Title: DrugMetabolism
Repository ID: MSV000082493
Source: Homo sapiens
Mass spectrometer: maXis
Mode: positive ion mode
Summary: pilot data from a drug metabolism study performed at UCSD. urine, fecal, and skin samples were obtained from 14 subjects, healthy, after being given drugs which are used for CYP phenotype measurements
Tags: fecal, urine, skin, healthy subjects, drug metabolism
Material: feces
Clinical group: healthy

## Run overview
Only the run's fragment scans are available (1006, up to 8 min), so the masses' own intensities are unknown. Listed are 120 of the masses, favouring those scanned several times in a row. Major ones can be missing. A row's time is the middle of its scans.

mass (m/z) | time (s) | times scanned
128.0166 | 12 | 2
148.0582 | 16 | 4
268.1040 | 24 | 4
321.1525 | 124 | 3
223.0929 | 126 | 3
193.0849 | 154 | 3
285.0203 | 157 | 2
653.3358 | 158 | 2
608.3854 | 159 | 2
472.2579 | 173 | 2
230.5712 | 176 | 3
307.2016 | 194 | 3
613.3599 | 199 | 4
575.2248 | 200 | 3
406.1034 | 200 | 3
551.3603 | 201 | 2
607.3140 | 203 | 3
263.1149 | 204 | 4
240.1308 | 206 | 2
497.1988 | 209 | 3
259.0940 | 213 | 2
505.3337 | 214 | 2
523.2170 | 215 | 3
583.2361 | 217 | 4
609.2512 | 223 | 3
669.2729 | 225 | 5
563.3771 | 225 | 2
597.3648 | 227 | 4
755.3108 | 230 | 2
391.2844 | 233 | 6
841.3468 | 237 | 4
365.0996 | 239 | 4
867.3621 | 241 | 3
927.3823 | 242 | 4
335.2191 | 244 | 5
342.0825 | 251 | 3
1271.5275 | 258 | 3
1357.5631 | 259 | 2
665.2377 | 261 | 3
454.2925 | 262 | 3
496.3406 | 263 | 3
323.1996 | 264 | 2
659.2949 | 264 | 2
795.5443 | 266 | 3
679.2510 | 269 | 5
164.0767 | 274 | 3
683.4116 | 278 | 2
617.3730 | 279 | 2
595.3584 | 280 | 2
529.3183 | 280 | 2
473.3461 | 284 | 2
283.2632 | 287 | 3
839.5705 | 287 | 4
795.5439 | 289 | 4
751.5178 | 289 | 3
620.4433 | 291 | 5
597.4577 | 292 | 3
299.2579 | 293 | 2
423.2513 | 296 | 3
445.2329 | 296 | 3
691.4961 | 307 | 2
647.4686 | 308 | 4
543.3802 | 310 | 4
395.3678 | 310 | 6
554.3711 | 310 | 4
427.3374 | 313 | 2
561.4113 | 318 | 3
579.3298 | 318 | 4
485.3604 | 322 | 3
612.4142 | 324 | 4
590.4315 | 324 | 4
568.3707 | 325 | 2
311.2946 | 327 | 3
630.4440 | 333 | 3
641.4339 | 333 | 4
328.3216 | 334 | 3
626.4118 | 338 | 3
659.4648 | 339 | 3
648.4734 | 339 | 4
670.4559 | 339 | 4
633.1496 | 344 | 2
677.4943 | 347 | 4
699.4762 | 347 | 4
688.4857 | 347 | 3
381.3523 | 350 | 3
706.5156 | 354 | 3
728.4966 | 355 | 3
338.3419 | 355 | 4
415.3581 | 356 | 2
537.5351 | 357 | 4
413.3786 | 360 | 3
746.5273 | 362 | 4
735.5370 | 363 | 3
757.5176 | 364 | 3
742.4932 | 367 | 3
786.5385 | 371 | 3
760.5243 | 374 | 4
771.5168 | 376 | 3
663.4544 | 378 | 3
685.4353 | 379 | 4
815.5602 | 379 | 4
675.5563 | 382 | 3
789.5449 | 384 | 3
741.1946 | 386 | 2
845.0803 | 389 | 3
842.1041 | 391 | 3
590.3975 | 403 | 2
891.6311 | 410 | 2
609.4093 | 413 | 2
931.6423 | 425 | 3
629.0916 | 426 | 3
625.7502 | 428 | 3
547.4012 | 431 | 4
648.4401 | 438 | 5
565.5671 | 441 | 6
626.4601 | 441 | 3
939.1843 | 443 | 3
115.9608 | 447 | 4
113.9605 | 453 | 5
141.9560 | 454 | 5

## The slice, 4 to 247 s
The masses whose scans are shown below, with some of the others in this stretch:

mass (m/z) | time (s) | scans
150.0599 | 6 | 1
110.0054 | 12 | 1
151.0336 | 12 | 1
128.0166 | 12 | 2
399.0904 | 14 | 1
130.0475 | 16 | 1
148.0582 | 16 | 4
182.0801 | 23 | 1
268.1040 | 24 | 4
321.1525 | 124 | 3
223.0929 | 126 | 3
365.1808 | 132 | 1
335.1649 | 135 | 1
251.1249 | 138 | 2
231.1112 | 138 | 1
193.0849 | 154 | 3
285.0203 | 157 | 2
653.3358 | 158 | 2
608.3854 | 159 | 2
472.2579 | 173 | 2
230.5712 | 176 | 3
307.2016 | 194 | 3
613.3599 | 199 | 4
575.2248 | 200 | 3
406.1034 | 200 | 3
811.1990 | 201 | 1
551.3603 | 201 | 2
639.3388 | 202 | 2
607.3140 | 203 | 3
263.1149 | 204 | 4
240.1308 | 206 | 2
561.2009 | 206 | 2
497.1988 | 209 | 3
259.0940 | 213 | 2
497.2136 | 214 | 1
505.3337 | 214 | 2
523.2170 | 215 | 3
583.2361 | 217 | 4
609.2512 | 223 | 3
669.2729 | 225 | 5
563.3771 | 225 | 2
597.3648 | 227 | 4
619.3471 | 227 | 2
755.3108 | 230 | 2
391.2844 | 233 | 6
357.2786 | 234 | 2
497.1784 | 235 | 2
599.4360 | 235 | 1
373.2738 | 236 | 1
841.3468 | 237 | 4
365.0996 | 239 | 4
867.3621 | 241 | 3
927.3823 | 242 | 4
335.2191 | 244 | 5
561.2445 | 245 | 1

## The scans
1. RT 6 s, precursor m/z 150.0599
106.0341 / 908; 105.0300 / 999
Ion formula probably C7H10NaO2+. The selected precursor is its M+1 isotope peak. Estimated probability 0.85.

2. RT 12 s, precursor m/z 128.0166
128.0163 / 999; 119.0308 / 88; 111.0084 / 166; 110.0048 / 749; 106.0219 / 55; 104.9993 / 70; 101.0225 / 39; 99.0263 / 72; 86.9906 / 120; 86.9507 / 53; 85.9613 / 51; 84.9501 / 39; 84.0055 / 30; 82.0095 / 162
C5H6NOS+; most likely C5H5NOS as [M+H]+. No structure assigned. A better scan would help confirm this. Estimated probability 0.74.
Ranked candidates for C5H5NOS [M+H]+: Pyrithione, On1ccccc1=S, p=29%; 5-sulfanyl-1H-pyridin-2-one, O=c1ccc(S)c[nH]1, p=5%; other, p=66%
Peak formulas, by exact mass: 86.9906 C3H3OS+; 110.0048 C5H4NS+; 128.0163 C5H6NOS+ (precursor)

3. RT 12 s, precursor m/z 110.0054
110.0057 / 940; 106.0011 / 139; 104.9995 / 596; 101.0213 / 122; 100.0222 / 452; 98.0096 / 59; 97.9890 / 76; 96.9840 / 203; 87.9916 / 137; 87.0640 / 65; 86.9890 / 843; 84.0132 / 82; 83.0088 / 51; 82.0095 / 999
Comes out with scan 2, and together they fit one molecule, C5H5NOS, as [M+H]+ there and [M+H-H2O]+ here. The ion is then C5H4NS+.

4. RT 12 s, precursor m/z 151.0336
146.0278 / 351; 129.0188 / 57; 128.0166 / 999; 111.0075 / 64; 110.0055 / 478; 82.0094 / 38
Probably not a sample metabolite as such: magnesium adduct ion, MgC5H7N2O2+. Estimated probability 0.56.

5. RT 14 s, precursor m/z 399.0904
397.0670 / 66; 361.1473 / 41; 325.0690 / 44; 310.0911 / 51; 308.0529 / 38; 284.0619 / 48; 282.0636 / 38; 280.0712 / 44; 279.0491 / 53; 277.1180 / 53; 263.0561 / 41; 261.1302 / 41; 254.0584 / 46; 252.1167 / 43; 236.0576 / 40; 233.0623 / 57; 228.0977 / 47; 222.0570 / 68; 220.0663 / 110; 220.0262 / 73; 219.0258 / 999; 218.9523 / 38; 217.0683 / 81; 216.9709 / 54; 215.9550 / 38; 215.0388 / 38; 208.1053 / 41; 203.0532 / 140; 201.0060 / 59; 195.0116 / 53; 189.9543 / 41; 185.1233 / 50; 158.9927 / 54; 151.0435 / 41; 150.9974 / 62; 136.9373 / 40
Neutral losses: C6H12O6 to 219.0258. No confident formula. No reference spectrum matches.

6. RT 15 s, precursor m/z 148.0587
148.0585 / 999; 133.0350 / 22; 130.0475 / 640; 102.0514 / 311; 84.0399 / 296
Ion formula probably C5H10NO4+. A better scan would help confirm this.

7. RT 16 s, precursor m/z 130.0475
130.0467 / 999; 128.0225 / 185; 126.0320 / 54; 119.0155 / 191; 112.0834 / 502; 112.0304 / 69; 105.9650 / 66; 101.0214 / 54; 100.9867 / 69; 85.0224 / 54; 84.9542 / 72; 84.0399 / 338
Ion formula probably C3H9NNaO3+. A better scan would help confirm this.

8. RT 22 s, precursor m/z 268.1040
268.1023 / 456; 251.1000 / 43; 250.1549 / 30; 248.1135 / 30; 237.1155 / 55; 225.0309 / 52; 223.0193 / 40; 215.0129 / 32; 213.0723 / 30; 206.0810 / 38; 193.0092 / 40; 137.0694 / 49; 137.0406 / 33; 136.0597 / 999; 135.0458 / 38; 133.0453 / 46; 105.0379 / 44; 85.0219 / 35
[M+H]+ of C10H13N5O4; a weak lead is Adenosine, Nc1ncnc2c1ncn2C1OC(CO)C(O)C1O or something close to it. A better scan would help confirm this. Estimated probability 0.61.
Ranked candidates for C10H13N5O4 [M+H]+: Adenosine, Nc1ncnc2c1ncn2C1OC(CO)C(O)C1O, p=30%; other, p=70%
Peak formulas, by exact mass: 137.0694 C7H9N2O+; 268.1023 C10H14N5O4+ (precursor)

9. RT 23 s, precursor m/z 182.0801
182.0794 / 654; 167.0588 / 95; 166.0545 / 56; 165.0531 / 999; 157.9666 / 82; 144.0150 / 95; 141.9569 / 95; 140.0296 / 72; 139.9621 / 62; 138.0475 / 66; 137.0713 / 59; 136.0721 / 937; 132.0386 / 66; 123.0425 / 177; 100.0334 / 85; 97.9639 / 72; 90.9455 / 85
Ion formula C9H12NO3+; adduct and structure open. Estimated probability 0.97. Likely class: Carboxylic acids and derivatives. A better scan would help confirm this.
Peak formulas, by exact mass: 123.0425 C7H7O2+; 165.0531 C9H9O3+; 182.0794 C9H12NO3+ (precursor)

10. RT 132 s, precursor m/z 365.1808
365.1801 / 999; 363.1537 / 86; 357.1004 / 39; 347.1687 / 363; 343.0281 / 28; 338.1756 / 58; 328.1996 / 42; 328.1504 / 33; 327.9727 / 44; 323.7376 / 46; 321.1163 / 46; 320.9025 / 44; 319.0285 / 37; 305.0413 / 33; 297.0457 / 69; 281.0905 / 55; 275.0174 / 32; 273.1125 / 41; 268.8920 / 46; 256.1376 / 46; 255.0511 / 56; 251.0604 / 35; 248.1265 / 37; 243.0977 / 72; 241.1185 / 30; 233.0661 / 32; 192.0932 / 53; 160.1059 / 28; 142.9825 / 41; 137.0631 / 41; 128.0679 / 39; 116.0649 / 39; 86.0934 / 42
Neutral losses: H2O to 347.1687. Fragments with one fitting formula: 160.1059 C6H14N3O2+. No confident formula. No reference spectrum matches.

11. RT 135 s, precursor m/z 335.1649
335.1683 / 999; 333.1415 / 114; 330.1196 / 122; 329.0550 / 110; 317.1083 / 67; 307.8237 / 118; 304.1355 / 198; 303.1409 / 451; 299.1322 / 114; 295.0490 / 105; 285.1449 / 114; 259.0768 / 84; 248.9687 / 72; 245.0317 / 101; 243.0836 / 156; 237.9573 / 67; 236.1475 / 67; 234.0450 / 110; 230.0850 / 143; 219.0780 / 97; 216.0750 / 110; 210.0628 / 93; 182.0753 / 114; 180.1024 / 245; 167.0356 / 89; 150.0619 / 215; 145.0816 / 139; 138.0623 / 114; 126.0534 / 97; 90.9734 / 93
Ion formula probably C13H28NaO8+. This ion alone may not settle the call. Some main peaks are unassigned, so the spectrum may be mixed.

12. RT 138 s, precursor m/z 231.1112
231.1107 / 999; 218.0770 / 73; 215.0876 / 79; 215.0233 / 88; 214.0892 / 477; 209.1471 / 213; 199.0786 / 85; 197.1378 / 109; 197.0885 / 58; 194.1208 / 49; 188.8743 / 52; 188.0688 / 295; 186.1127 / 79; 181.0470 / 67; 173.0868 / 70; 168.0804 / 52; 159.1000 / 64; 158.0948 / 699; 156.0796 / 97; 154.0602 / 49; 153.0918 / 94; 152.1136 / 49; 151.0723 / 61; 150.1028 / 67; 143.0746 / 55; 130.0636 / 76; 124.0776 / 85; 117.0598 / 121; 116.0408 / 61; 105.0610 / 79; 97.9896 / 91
Ion formula C13H15N2O2+; adduct and structure open.

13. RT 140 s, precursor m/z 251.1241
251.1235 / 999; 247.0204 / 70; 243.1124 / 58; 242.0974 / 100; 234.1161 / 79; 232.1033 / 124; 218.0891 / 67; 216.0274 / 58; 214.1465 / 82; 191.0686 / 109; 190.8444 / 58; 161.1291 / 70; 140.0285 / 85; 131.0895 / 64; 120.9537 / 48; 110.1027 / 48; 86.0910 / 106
Ion formula probably C12H20NaO4+. This ion alone may not settle the call.

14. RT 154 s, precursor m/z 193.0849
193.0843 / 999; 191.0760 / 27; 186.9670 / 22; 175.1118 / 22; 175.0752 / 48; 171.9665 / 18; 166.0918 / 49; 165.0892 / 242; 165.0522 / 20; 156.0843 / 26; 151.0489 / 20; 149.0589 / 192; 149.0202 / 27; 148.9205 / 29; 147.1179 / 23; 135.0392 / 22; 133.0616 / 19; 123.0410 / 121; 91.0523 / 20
Ion formula C11H13O3+; adduct and structure open. A better scan would help confirm this. Estimated probability 0.98.
Peak formulas, by exact mass: 91.0523 C7H7+; 149.0589 C9H9O2+; 165.0522 C9H9O3+; 165.0892 C10H13O2+; 175.0752 C11H11O2+; 193.0843 C11H13O3+ (precursor)

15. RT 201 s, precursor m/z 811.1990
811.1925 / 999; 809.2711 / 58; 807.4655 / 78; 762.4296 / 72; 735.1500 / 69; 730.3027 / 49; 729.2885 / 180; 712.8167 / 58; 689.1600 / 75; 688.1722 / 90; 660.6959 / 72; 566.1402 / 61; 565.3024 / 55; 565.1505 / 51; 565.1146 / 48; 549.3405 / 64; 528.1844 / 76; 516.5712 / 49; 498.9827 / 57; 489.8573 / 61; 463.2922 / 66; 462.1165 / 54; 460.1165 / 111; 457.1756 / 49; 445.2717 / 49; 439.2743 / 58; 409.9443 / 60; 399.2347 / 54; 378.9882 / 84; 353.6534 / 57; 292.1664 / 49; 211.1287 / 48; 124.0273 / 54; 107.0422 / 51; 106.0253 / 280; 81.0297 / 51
C42H31N6O12+; most likely C42H30N6O12 as [M+H]+. No structure assigned.

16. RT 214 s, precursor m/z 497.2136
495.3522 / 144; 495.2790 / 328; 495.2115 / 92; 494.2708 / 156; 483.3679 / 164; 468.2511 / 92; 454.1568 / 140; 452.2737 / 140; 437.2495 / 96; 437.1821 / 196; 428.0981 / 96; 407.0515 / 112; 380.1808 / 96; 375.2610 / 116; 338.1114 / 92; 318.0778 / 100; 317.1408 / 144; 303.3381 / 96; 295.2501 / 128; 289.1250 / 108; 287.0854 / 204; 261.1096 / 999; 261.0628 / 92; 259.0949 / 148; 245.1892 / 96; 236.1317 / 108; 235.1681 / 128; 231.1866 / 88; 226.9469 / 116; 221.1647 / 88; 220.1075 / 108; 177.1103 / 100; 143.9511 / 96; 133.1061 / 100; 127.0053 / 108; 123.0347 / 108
Ion formula probably C26H34NaO8+.

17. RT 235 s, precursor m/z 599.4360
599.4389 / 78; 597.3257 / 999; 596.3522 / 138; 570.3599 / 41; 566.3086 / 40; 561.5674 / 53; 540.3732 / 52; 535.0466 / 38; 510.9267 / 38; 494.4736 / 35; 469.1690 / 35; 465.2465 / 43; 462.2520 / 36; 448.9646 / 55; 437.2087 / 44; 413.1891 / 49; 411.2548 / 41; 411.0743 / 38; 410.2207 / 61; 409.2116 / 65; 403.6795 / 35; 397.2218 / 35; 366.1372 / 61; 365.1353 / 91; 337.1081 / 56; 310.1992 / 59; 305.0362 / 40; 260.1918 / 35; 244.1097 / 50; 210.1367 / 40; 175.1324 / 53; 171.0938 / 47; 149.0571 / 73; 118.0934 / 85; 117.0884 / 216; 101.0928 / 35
Ion formula C30H63O11+; adduct and structure open. A better scan would help confirm this. Some main peaks are unassigned, so the spectrum may be mixed.

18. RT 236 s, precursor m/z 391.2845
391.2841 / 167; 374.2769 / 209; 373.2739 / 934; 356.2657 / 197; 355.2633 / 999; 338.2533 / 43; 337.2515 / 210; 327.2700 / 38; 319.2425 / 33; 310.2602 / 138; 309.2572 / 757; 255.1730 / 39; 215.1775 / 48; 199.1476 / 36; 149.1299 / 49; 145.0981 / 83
C24H38O4, seen as [M+H]+. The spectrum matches 12-Ketolithocholic acid, CC(CCC(=O)O)C1CCC2C3CCC4CC(O)CCC4(C)C3CC(=O)C12C (MSI level 2).
Peak formulas, by exact mass: 199.1476 C15H19+; 215.1775 C16H23+; 309.2572 C23H33+; 319.2425 C24H31+; 327.2700 C23H35O+; 337.2515 C24H33O+; 355.2633 C24H35O2+; 373.2739 C24H37O3+; 391.2841 C24H39O4+ (precursor)

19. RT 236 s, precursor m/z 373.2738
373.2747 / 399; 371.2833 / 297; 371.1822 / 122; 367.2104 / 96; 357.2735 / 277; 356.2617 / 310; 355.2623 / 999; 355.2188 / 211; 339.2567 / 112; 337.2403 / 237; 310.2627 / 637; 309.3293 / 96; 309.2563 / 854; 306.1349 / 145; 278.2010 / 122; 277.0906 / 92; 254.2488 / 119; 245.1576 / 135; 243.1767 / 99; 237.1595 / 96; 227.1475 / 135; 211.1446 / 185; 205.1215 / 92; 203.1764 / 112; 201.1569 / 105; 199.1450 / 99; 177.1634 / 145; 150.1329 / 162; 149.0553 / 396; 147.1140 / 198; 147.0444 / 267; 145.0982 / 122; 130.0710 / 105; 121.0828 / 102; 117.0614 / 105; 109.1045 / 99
Elutes with scan 18, and the two masses fit one molecule, C24H38O4, as [M+H]+ there and [M+H-H2O]+ here. The ion is then C24H37O3+.

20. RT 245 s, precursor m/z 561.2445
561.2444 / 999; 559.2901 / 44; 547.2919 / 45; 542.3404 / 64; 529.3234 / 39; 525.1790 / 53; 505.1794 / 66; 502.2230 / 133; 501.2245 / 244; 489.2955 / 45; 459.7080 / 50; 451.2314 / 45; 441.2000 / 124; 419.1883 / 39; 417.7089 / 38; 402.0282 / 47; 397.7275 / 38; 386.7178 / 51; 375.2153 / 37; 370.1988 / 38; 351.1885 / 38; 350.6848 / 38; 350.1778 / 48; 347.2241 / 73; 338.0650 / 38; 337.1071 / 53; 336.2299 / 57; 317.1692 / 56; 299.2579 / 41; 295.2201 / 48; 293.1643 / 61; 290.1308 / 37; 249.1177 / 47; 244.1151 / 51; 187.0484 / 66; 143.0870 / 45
Neutral losses: C4H8 to 505.1794, C2H4O2 to 501.2245. No confident formula. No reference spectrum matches.

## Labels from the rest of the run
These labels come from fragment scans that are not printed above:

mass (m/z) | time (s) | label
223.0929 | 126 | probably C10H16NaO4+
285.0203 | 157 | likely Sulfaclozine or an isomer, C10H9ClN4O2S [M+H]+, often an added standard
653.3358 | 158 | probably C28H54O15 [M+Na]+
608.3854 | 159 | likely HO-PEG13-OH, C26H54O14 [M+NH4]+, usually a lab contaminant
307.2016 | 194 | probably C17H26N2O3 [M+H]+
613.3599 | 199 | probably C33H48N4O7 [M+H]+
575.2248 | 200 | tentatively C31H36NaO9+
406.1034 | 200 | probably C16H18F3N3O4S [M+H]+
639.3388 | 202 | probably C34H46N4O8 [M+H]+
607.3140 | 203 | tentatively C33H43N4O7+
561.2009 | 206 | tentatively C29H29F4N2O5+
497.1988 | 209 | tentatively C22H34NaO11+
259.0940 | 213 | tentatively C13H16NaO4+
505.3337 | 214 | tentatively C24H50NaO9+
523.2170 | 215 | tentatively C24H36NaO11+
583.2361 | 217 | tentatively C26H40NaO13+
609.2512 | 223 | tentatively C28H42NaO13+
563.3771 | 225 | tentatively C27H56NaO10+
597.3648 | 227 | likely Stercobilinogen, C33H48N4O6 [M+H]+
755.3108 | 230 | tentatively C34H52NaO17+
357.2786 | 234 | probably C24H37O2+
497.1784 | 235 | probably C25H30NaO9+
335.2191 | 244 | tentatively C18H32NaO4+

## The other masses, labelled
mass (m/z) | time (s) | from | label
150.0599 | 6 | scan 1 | perhaps an isotope peak of C7H10NaO2+
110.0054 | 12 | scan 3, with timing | probably [M+H-H2O]+ of the molecule that gives 128.0166 (C5H5NOS)
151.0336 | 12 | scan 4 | probably a magnesium adduct ion
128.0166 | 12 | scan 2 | probably C5H5NOS [M+H]+
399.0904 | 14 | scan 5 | unknown
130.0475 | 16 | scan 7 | tentatively C3H9NNaO3+
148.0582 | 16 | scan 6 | tentatively C5H10NO4+
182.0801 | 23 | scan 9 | probably C9H12NO3+
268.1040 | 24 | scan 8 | tentatively Adenosine or an isomer, C10H13N5O4 [M+H]+
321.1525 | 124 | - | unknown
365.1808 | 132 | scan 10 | unknown
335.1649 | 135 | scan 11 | tentatively C13H28NaO8+ (the spectrum may be mixed)
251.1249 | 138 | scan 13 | tentatively C12H20NaO4+
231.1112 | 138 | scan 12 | probably C13H15N2O2+
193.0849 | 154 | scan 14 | probably C11H13O3+
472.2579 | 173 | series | likely an ethoxylated polymer, in a series 44.026 Da apart in neutral mass
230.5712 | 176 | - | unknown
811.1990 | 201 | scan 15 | probably C42H30N6O12 [M+H]+
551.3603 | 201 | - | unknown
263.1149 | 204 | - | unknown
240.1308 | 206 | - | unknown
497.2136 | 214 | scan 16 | tentatively C26H34NaO8+
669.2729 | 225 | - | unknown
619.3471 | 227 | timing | probably [M+Na]+ of the molecule that gives 597.3648 (likely Stercobilinogen)
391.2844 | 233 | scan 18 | putatively 12-Ketolithocholic acid, C24H38O4 [M+H]+
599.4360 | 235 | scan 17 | probably C30H63O11+ (the spectrum may be mixed)
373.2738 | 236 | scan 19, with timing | probably [M+H-H2O]+ of the molecule that gives 391.2844 (putatively 12-Ketolithocholic acid)
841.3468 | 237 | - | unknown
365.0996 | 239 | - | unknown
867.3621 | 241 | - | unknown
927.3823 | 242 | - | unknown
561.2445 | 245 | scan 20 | unknown

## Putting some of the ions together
- At 12 s, 2 masses probably come from one molecule, C5H5NOS: 128.0166 [M+H]+ and 110.0054 [M+H-H2O]+.
- At 227 s, 2 masses probably come from one molecule, likely Stercobilinogen (C33H48N4O6): 597.3648 [M+H]+ and 619.3471 [M+Na]+.
- At 233 s, 2 masses probably come from one molecule, putatively 12-Ketolithocholic acid (C24H38O4): 391.2844 [M+H]+ and 373.2738 [M+H-H2O]+.